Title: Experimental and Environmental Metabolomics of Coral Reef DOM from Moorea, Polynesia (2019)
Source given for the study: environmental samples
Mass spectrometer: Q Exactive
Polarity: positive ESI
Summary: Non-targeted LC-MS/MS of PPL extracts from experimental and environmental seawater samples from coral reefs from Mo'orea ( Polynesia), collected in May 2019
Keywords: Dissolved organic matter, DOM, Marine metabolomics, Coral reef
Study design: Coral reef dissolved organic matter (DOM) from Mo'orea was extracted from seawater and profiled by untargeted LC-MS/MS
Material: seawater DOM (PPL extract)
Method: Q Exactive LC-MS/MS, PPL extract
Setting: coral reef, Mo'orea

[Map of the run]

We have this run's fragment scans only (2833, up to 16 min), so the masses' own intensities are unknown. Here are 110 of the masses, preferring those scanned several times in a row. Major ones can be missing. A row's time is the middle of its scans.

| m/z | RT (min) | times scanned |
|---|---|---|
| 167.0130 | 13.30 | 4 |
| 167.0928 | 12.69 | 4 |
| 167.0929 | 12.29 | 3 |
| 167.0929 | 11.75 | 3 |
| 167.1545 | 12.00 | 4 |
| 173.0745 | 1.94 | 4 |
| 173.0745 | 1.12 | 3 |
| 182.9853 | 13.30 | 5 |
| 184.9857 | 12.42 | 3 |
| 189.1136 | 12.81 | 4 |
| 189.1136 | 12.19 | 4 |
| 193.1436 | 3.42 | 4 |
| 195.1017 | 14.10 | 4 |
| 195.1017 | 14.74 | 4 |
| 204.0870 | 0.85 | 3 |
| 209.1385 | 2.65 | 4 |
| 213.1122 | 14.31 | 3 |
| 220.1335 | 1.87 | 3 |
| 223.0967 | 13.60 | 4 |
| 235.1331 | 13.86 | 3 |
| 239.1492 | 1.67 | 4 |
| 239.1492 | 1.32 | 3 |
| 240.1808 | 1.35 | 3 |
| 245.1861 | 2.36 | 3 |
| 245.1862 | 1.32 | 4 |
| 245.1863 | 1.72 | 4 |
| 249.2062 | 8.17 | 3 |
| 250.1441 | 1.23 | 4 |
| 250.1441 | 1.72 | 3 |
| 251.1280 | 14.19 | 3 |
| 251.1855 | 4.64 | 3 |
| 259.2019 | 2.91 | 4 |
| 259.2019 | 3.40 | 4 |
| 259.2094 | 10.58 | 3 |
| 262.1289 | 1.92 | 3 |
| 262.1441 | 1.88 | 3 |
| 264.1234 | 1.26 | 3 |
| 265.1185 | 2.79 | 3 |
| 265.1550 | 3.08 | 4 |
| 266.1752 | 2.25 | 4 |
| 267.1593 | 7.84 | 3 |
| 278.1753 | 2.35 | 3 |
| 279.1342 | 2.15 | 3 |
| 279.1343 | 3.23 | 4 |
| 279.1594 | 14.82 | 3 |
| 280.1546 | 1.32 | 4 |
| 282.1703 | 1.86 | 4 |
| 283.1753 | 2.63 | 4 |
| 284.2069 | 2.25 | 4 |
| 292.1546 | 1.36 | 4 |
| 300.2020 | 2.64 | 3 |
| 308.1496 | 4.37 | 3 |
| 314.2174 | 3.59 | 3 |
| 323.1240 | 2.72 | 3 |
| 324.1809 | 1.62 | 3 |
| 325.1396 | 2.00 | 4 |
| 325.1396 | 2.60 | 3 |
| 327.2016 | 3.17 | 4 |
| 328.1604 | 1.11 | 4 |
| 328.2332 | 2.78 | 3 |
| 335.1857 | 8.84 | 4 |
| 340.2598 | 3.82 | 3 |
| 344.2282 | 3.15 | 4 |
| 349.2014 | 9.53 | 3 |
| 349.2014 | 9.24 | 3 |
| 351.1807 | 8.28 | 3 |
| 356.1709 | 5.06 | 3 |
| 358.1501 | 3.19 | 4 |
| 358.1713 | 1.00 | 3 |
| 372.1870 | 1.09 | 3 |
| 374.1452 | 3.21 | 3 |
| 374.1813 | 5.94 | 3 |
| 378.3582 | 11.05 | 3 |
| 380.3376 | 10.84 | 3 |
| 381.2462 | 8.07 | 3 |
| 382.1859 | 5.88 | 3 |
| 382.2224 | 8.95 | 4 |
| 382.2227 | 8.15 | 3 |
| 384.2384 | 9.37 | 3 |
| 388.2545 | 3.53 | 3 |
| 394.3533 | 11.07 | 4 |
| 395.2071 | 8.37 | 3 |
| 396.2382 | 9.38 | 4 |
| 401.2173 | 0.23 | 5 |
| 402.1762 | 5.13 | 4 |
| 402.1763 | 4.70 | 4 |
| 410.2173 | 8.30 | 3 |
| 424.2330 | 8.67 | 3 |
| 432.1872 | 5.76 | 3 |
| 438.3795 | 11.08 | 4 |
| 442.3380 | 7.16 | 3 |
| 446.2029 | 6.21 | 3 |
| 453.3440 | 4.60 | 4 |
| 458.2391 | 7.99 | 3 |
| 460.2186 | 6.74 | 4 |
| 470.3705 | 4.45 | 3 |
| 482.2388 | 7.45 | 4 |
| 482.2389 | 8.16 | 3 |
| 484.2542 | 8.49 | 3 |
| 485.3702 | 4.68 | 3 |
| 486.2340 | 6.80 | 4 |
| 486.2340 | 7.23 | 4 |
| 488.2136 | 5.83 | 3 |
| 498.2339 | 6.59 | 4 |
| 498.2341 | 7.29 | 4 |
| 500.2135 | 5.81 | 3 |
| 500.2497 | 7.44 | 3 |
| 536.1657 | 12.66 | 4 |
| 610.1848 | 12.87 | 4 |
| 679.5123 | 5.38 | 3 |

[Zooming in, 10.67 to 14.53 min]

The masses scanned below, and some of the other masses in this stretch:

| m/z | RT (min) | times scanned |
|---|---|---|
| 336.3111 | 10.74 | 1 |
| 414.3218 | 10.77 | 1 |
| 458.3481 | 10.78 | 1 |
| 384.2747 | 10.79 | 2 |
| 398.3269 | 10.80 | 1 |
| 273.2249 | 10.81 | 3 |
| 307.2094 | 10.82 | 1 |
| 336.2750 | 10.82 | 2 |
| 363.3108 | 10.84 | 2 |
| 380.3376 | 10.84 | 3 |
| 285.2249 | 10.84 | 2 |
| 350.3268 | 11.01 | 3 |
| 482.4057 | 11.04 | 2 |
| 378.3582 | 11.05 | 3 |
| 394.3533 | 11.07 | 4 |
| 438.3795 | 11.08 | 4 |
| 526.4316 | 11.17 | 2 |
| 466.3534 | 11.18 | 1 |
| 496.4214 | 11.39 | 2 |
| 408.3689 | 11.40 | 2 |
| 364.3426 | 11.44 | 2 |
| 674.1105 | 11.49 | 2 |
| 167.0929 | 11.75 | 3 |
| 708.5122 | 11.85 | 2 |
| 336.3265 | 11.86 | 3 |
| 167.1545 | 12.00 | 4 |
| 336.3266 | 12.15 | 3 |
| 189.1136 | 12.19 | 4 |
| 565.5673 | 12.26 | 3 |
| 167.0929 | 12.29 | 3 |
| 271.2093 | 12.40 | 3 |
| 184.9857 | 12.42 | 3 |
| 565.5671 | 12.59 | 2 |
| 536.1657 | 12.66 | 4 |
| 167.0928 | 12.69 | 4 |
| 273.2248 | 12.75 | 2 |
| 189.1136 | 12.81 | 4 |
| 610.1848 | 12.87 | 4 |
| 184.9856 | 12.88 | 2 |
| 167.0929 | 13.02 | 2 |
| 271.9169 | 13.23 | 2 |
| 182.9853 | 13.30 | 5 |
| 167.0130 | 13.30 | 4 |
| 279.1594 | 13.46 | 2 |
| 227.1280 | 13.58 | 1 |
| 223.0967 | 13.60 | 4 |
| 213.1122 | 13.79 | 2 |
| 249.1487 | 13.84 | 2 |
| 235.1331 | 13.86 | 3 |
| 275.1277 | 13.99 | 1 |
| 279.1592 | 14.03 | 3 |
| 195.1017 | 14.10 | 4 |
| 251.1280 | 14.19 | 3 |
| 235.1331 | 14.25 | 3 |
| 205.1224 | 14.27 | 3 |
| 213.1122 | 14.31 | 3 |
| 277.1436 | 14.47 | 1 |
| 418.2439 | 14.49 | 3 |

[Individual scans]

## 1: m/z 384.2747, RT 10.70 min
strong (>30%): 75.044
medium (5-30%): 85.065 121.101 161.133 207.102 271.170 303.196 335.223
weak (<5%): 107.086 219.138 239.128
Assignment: Fragment formulas: 303.196 C19H27O3+, 271.170 C18H23O2+, 207.102 C12H15O3+, 75.044 C3H7O2+. C21H38NO5+; most likely C21H34O5 as [M+NH4]+. No structure assigned.

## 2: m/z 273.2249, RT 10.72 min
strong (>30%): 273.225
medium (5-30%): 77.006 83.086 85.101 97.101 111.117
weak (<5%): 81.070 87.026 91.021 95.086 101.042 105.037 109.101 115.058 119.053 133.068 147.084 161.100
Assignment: Fragment formulas: 111.117 C8H15+, 97.101 C7H13+, 95.086 C7H11+, 85.101 C6H13+, 83.086 C6H11+, 77.006 C2H5OS+. C16H33OS+; most likely C16H32OS as [M+H]+. No structure assigned.

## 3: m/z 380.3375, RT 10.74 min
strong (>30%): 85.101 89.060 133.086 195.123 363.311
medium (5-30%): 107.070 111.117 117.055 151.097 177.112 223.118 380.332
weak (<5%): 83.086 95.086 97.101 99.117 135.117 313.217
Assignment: Mass differences fit NH3 to 363.311. Assigned product ions: 363.311 C20H43O5+, 195.123 C8H19O5+, 151.097 C6H15O4+, 117.055 C5H9O3+, 107.070 C4H11O3+, 85.101 C6H13+. [M+NH4]+ of C20H42O5; probably 3,6,9,12-Tetraoxatetracosan-1-ol, CCCCCCCCCCCCOCCOCCOCCOCCO or a near isomer.

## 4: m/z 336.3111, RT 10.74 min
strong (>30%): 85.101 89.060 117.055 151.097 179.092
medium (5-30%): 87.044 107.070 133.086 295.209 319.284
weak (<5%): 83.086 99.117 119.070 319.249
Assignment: Mass differences fit NH3 to 319.284. Tentatively Triethylene Glycol Monododecyl Ether, CCCCCCCCCCCCOCCOCCOCCO or a related isomer (C18H38O4, [M+NH4]+). Class: Organooxygen compounds.

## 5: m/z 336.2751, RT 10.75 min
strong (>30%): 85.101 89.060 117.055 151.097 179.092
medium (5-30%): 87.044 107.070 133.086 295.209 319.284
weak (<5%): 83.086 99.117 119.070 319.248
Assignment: Assigned ions: 179.092 C7H15O5+, 151.097 C6H15O4+, 117.055 C5H9O3+, 107.070 C4H11O3+, 87.044 C4H7O2+, 85.101 C6H13+. C17H38NO5+; most likely C17H34O5 as [M+NH4]+. No structure assigned.
Candidates for C17H34O5 [M+NH4]+, with the chance of each:
methyl 2-[2-(2-decoxyethoxy)ethoxy]acetate, CCCCCCCCCCOCCOCCOCC(=O)OC (0.22)
something else (0.78)

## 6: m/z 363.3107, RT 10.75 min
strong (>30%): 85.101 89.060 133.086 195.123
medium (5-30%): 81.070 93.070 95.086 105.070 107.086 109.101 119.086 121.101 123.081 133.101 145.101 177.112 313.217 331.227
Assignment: Elutes with scan 3, and together they fit one molecule, C20H42O5, as [M+NH4]+ there and [M+H]+ here. Fragments: 195.123 C8H19O5+, 85.101 C6H13+. Tentatively 3,6,9,12-Tetraoxatetracosan-1-ol, CCCCCCCCCCCCOCCOCCOCCOCCO or a related isomer (C20H42O5, [M+H]+). Class: Organooxygen compounds.
Candidates for C20H42O5 [M+H]+, with the chance of each:
3,6,9,12-Tetraoxatetracosan-1-ol, CCCCCCCCCCCCOCCOCCOCCOCCO (0.29)
2-[2-[2-[2-(3-methylundecoxy)ethoxy]ethoxy]ethoxy]ethanol, CCCCCCCCC(C)CCOCCOCCOCCOCCO (0.03)
something else (0.68)

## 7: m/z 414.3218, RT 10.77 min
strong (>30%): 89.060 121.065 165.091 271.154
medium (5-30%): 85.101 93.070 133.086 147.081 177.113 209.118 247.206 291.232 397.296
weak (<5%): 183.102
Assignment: Peaks explained: 271.154 C14H23O5+, 121.065 C8H9O+. C23H44NO5+; most likely C23H40O5 as [M+NH4]+. No structure assigned.

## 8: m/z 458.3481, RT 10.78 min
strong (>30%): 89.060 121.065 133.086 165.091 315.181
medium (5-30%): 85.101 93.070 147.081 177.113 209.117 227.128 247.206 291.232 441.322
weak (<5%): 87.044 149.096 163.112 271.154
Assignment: Mass differences fit NH3 to 441.322. Fragments: 441.322 C25H45O6+, 315.181 C16H27O6+, 209.117 C12H17O3+, 165.091 C10H13O2+, 121.065 C8H9O+, 85.101 C6H13+. C25H48NO6+; most likely C25H44O6 as [M+NH4]+. No structure assigned.
Candidates for C25H44O6 [M+NH4]+, with the chance of each:
CCCCCCC(C)(C)c1ccc(OCCOCCOCCOCCOCCO)cc1 (0.28)
CCCCCCCCCc1ccc(OCCOCCOCCOCCOCCO)cc1 (0.14)
something else (0.58)

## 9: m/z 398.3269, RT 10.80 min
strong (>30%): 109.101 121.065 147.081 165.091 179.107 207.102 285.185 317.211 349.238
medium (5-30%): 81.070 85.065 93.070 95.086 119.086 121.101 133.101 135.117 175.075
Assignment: C23H44NO4+; most likely C23H40O4 as [M+NH4]+. No structure assigned. A better scan would help confirm this.

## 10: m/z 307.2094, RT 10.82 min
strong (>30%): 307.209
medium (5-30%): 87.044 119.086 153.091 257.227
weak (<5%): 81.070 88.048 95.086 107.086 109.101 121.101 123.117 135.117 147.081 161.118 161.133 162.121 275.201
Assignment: Small ions: 135.117 C10H15+, 123.117 C9H15+, 119.086 C9H11+, 95.086 C7H11+, 87.044 C4H7O2+.

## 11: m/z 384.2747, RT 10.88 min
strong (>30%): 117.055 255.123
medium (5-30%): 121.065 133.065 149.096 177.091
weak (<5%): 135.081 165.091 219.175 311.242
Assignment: Peaks explained: 255.123 C13H19O5+, 177.091 C11H13O2+, 149.096 C10H13O+, 133.065 C9H9O+, 121.065 C8H9O+, 117.055 C5H9O3+. C21H38NO5+; most likely C21H34O5 as [M+NH4]+. No structure assigned. Class: Benzene and substituted derivatives.
Candidates for C21H34O5 [M+NH4]+, with the chance of each:
COC(=O)COCCOCCOc1ccc(C(C)(C)CC(C)(C)C)cc1 (in silico) (0.17)
something else (0.83)

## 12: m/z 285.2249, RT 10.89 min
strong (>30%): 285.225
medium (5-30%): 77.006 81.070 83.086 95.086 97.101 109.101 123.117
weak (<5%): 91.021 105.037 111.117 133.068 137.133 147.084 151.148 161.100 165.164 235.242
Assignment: Fragment formulas: 123.117 C9H15+, 109.101 C8H13+, 97.101 C7H13+, 95.086 C7H11+, 83.086 C6H11+, 81.070 C6H9+. C17H33OS+; most likely C17H32OS as [M+H]+. No structure assigned.

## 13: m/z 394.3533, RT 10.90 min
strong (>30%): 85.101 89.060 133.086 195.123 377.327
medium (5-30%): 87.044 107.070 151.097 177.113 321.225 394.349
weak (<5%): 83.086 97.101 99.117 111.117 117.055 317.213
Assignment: Assigned product ions: 377.327 C21H45O5+, 195.123 C8H19O5+, 151.097 C6H15O4+, 107.070 C4H11O3+, 87.044 C4H7O2+, 85.101 C6H13+. C21H48NO5+; most likely C21H44O5 as [M+NH4]+. No structure assigned. Class: Organooxygen compounds.
Candidates for C21H44O5 [M+NH4]+, with the chance of each:
2-[2-[2-(2-tridecoxyethoxy)ethoxy]ethoxy]ethanol, CCCCCCCCCCCCCOCCOCCOCCOCCO (0.13)
2-[2-[2-(2-tridecan-7-yloxyethoxy)ethoxy]ethoxy]ethanol, CCCCCCC(CCCCCC)OCCOCCOCCOCCO (0.06)
CCCCCCCCCCCC(C)OCCOCCOCCOCCO (in silico) (0.04)
something else (0.77)

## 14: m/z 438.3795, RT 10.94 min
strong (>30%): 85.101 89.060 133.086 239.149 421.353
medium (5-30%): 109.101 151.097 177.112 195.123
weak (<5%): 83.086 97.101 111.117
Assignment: Fragments: 421.353 C23H49O6+, 239.149 C10H23O6+, 85.101 C6H13+. C23H52NO6+; most likely C23H48O6 as [M+NH4]+. No structure assigned. Class: Organooxygen compounds.

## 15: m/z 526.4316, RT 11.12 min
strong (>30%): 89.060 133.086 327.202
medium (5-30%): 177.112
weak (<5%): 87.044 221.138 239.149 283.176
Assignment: Peaks explained: 327.202 C14H31O8+, 239.149 C10H23O6+. C27H60NO8+; most likely C27H56O8 as [M+NH4]+. No structure assigned. Class: Organooxygen compounds.
Candidates for C27H56O8 [M+NH4]+, with the chance of each:
CCCCCCCCCCCCCOCCOCCOCCOCCOCCOCCOCCO (0.19)
CCCCCCCCCCCC(C)OCCOCCOCCOCCOCCOCCOCCO (in silico) (0.10)
something else (0.71)

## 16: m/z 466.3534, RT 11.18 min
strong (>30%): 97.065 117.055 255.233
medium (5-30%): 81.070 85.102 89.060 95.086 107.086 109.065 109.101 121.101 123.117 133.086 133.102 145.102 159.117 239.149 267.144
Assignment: Assigned ions: 255.233 C16H31O2+, 117.055 C5H9O3+, 109.101 C8H13+, 97.065 C6H9O+. C27H48NO5+; most likely C27H44O5 as [M+NH4]+. No structure assigned.

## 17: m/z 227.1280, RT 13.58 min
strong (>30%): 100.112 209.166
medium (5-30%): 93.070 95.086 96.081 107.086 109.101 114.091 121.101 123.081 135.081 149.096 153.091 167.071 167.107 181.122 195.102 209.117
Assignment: Peaks explained: 209.117 C12H17O3+, 149.096 C10H13O+, 121.101 C9H13+, 107.086 C8H11+. C12H19O4+; most likely C12H18O4 as [M+H]+. No structure assigned. Some main peaks are unassigned, so the spectrum may be mixed.

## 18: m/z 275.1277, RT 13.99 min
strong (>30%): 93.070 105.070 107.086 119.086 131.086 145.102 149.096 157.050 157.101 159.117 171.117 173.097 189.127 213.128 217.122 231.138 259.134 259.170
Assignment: Mass differences fit CO2 to 231.138, C3H2O3 to 189.127. Assigned ions: 231.138 C15H19O2+, 159.117 C12H15+, 157.050 C7H9O4+. Best ion formula, uncertain: C16H19O4+.

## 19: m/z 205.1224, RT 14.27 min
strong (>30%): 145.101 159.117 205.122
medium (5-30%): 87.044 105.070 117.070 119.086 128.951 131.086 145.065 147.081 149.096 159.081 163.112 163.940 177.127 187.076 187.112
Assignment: Peaks explained: 187.112 C13H15O+, 159.117 C12H15+, 145.101 C11H13+. Ion formula C13H17O2+; adduct and structure open.

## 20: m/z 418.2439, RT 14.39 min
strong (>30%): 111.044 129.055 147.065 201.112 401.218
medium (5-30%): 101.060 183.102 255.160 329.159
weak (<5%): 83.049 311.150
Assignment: Peaks explained: 201.112 C10H17O4+, 129.055 C6H9O3+. [M+NH4]+ of C20H32O8. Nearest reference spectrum (AA-BD)2 cylic, O=C1CCCCC(=O)OCCCCOC(=O)CCCCC(=O)OCCCCO1; the fit is partial, so an isomer is as likely.

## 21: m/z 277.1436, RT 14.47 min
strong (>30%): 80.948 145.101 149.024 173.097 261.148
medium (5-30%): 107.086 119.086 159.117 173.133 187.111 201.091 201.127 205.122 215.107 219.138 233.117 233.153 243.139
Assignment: Fragment formulas: 173.097 C12H13O+, 149.024 C8H5O3+, 145.101 C11H13+. Ion formula C16H21O4+; adduct and structure open.

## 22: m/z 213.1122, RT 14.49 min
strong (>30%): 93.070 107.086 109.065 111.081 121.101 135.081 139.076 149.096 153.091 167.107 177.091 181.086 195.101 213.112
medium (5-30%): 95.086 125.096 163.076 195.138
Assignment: Assigned ions: 195.101 C11H15O3+, 107.086 C8H11+. Ion formula C11H17O4+; adduct and structure open.

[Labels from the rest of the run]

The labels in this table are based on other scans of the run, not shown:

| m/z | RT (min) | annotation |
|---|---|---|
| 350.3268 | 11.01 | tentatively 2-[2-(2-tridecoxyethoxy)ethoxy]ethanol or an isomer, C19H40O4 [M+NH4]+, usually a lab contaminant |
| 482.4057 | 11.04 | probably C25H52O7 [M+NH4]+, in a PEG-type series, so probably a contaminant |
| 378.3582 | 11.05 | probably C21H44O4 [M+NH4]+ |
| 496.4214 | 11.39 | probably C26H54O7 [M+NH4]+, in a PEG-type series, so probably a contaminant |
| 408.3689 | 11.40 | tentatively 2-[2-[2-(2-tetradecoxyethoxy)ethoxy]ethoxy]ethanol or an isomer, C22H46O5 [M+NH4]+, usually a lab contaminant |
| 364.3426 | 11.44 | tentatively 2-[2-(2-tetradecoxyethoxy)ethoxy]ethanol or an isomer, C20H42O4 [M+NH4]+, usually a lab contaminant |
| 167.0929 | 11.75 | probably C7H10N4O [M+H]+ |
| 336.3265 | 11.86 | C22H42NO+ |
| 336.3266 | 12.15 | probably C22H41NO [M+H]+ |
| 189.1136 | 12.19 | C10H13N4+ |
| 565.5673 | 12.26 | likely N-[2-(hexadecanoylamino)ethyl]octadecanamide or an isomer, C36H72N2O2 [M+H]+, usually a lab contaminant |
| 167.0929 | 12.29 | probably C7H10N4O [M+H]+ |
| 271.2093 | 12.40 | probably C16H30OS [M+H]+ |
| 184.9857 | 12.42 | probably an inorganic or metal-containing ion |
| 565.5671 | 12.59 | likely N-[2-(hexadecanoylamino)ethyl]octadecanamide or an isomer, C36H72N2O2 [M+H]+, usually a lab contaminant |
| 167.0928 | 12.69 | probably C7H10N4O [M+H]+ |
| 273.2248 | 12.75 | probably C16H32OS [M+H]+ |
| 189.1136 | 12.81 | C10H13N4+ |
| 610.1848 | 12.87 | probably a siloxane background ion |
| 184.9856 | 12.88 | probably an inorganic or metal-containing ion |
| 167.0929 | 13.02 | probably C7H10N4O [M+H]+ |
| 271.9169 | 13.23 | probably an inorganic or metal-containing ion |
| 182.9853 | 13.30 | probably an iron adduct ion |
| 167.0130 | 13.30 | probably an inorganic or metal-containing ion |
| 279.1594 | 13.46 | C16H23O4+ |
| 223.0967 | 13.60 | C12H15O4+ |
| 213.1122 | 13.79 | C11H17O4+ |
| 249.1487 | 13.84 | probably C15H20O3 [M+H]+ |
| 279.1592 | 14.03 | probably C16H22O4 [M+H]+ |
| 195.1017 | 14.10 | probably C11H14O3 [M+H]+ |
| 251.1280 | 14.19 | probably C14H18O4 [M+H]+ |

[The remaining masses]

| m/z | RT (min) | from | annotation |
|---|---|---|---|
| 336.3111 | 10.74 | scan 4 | tentatively Triethylene Glycol Monododecyl Ether or an isomer, C18H38O4 [M+NH4]+, usually a lab contaminant |
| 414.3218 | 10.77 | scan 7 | probably C23H40O5 [M+NH4]+ |
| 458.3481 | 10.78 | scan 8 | probably C25H44O6 [M+NH4]+ |
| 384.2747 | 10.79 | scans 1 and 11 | probably C21H34O5 [M+NH4]+, in a PEG-type series, so probably a contaminant |
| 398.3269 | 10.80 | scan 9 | probably C23H40O4 [M+NH4]+ |
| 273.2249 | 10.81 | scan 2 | probably C16H32OS [M+H]+ |
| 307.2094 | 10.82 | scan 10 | unknown |
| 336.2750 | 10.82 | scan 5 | probably C17H34O5 [M+NH4]+ |
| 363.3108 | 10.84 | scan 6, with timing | probably [M+H]+ of the molecule that gives 380.3376 (likely 3,6,9,12-Tetraoxatetracosan-1-ol or an isomer), usually a lab contaminant |
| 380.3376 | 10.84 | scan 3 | likely 3,6,9,12-Tetraoxatetracosan-1-ol or an isomer, C20H42O5 [M+NH4]+, usually a lab contaminant |
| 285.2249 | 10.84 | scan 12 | probably C17H32OS [M+H]+ |
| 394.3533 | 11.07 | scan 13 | probably C21H44O5 [M+NH4]+, in a PEG-type series, so probably a contaminant |
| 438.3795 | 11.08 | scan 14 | probably C23H48O6 [M+NH4]+, in a PEG-type series, so probably a contaminant |
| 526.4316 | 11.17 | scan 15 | probably C27H56O8 [M+NH4]+, in a PEG-type series, so probably a contaminant |
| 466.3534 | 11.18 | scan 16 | probably C27H44O5 [M+NH4]+ |
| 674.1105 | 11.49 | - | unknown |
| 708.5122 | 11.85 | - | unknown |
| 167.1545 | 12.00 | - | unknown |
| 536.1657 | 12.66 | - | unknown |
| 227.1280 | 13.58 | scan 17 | probably C12H18O4 [M+H]+ (the spectrum may be mixed) |
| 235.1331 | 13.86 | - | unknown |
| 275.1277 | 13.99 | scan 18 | tentatively C16H19O4+ |
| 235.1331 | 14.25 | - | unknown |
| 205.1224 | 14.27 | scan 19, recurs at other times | C13H17O2+ (perhaps background, or a peak's tail) |
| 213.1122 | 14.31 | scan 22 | C11H17O4+ |
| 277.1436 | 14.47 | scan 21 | C16H21O4+ |
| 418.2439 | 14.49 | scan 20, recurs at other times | tentatively (AA-BD)2 cylic or an isomer, C20H32O8 [M+NH4]+, usually a lab contaminant (perhaps background, or a peak's tail) |

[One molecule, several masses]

- At 10.84 min, 2 masses probably come from one molecule, likely 3,6,9,12-Tetraoxatetracosan-1-ol or an isomer (C20H42O5), usually a lab contaminant: 380.3376 [M+NH4]+ and 363.3108 [M+H]+.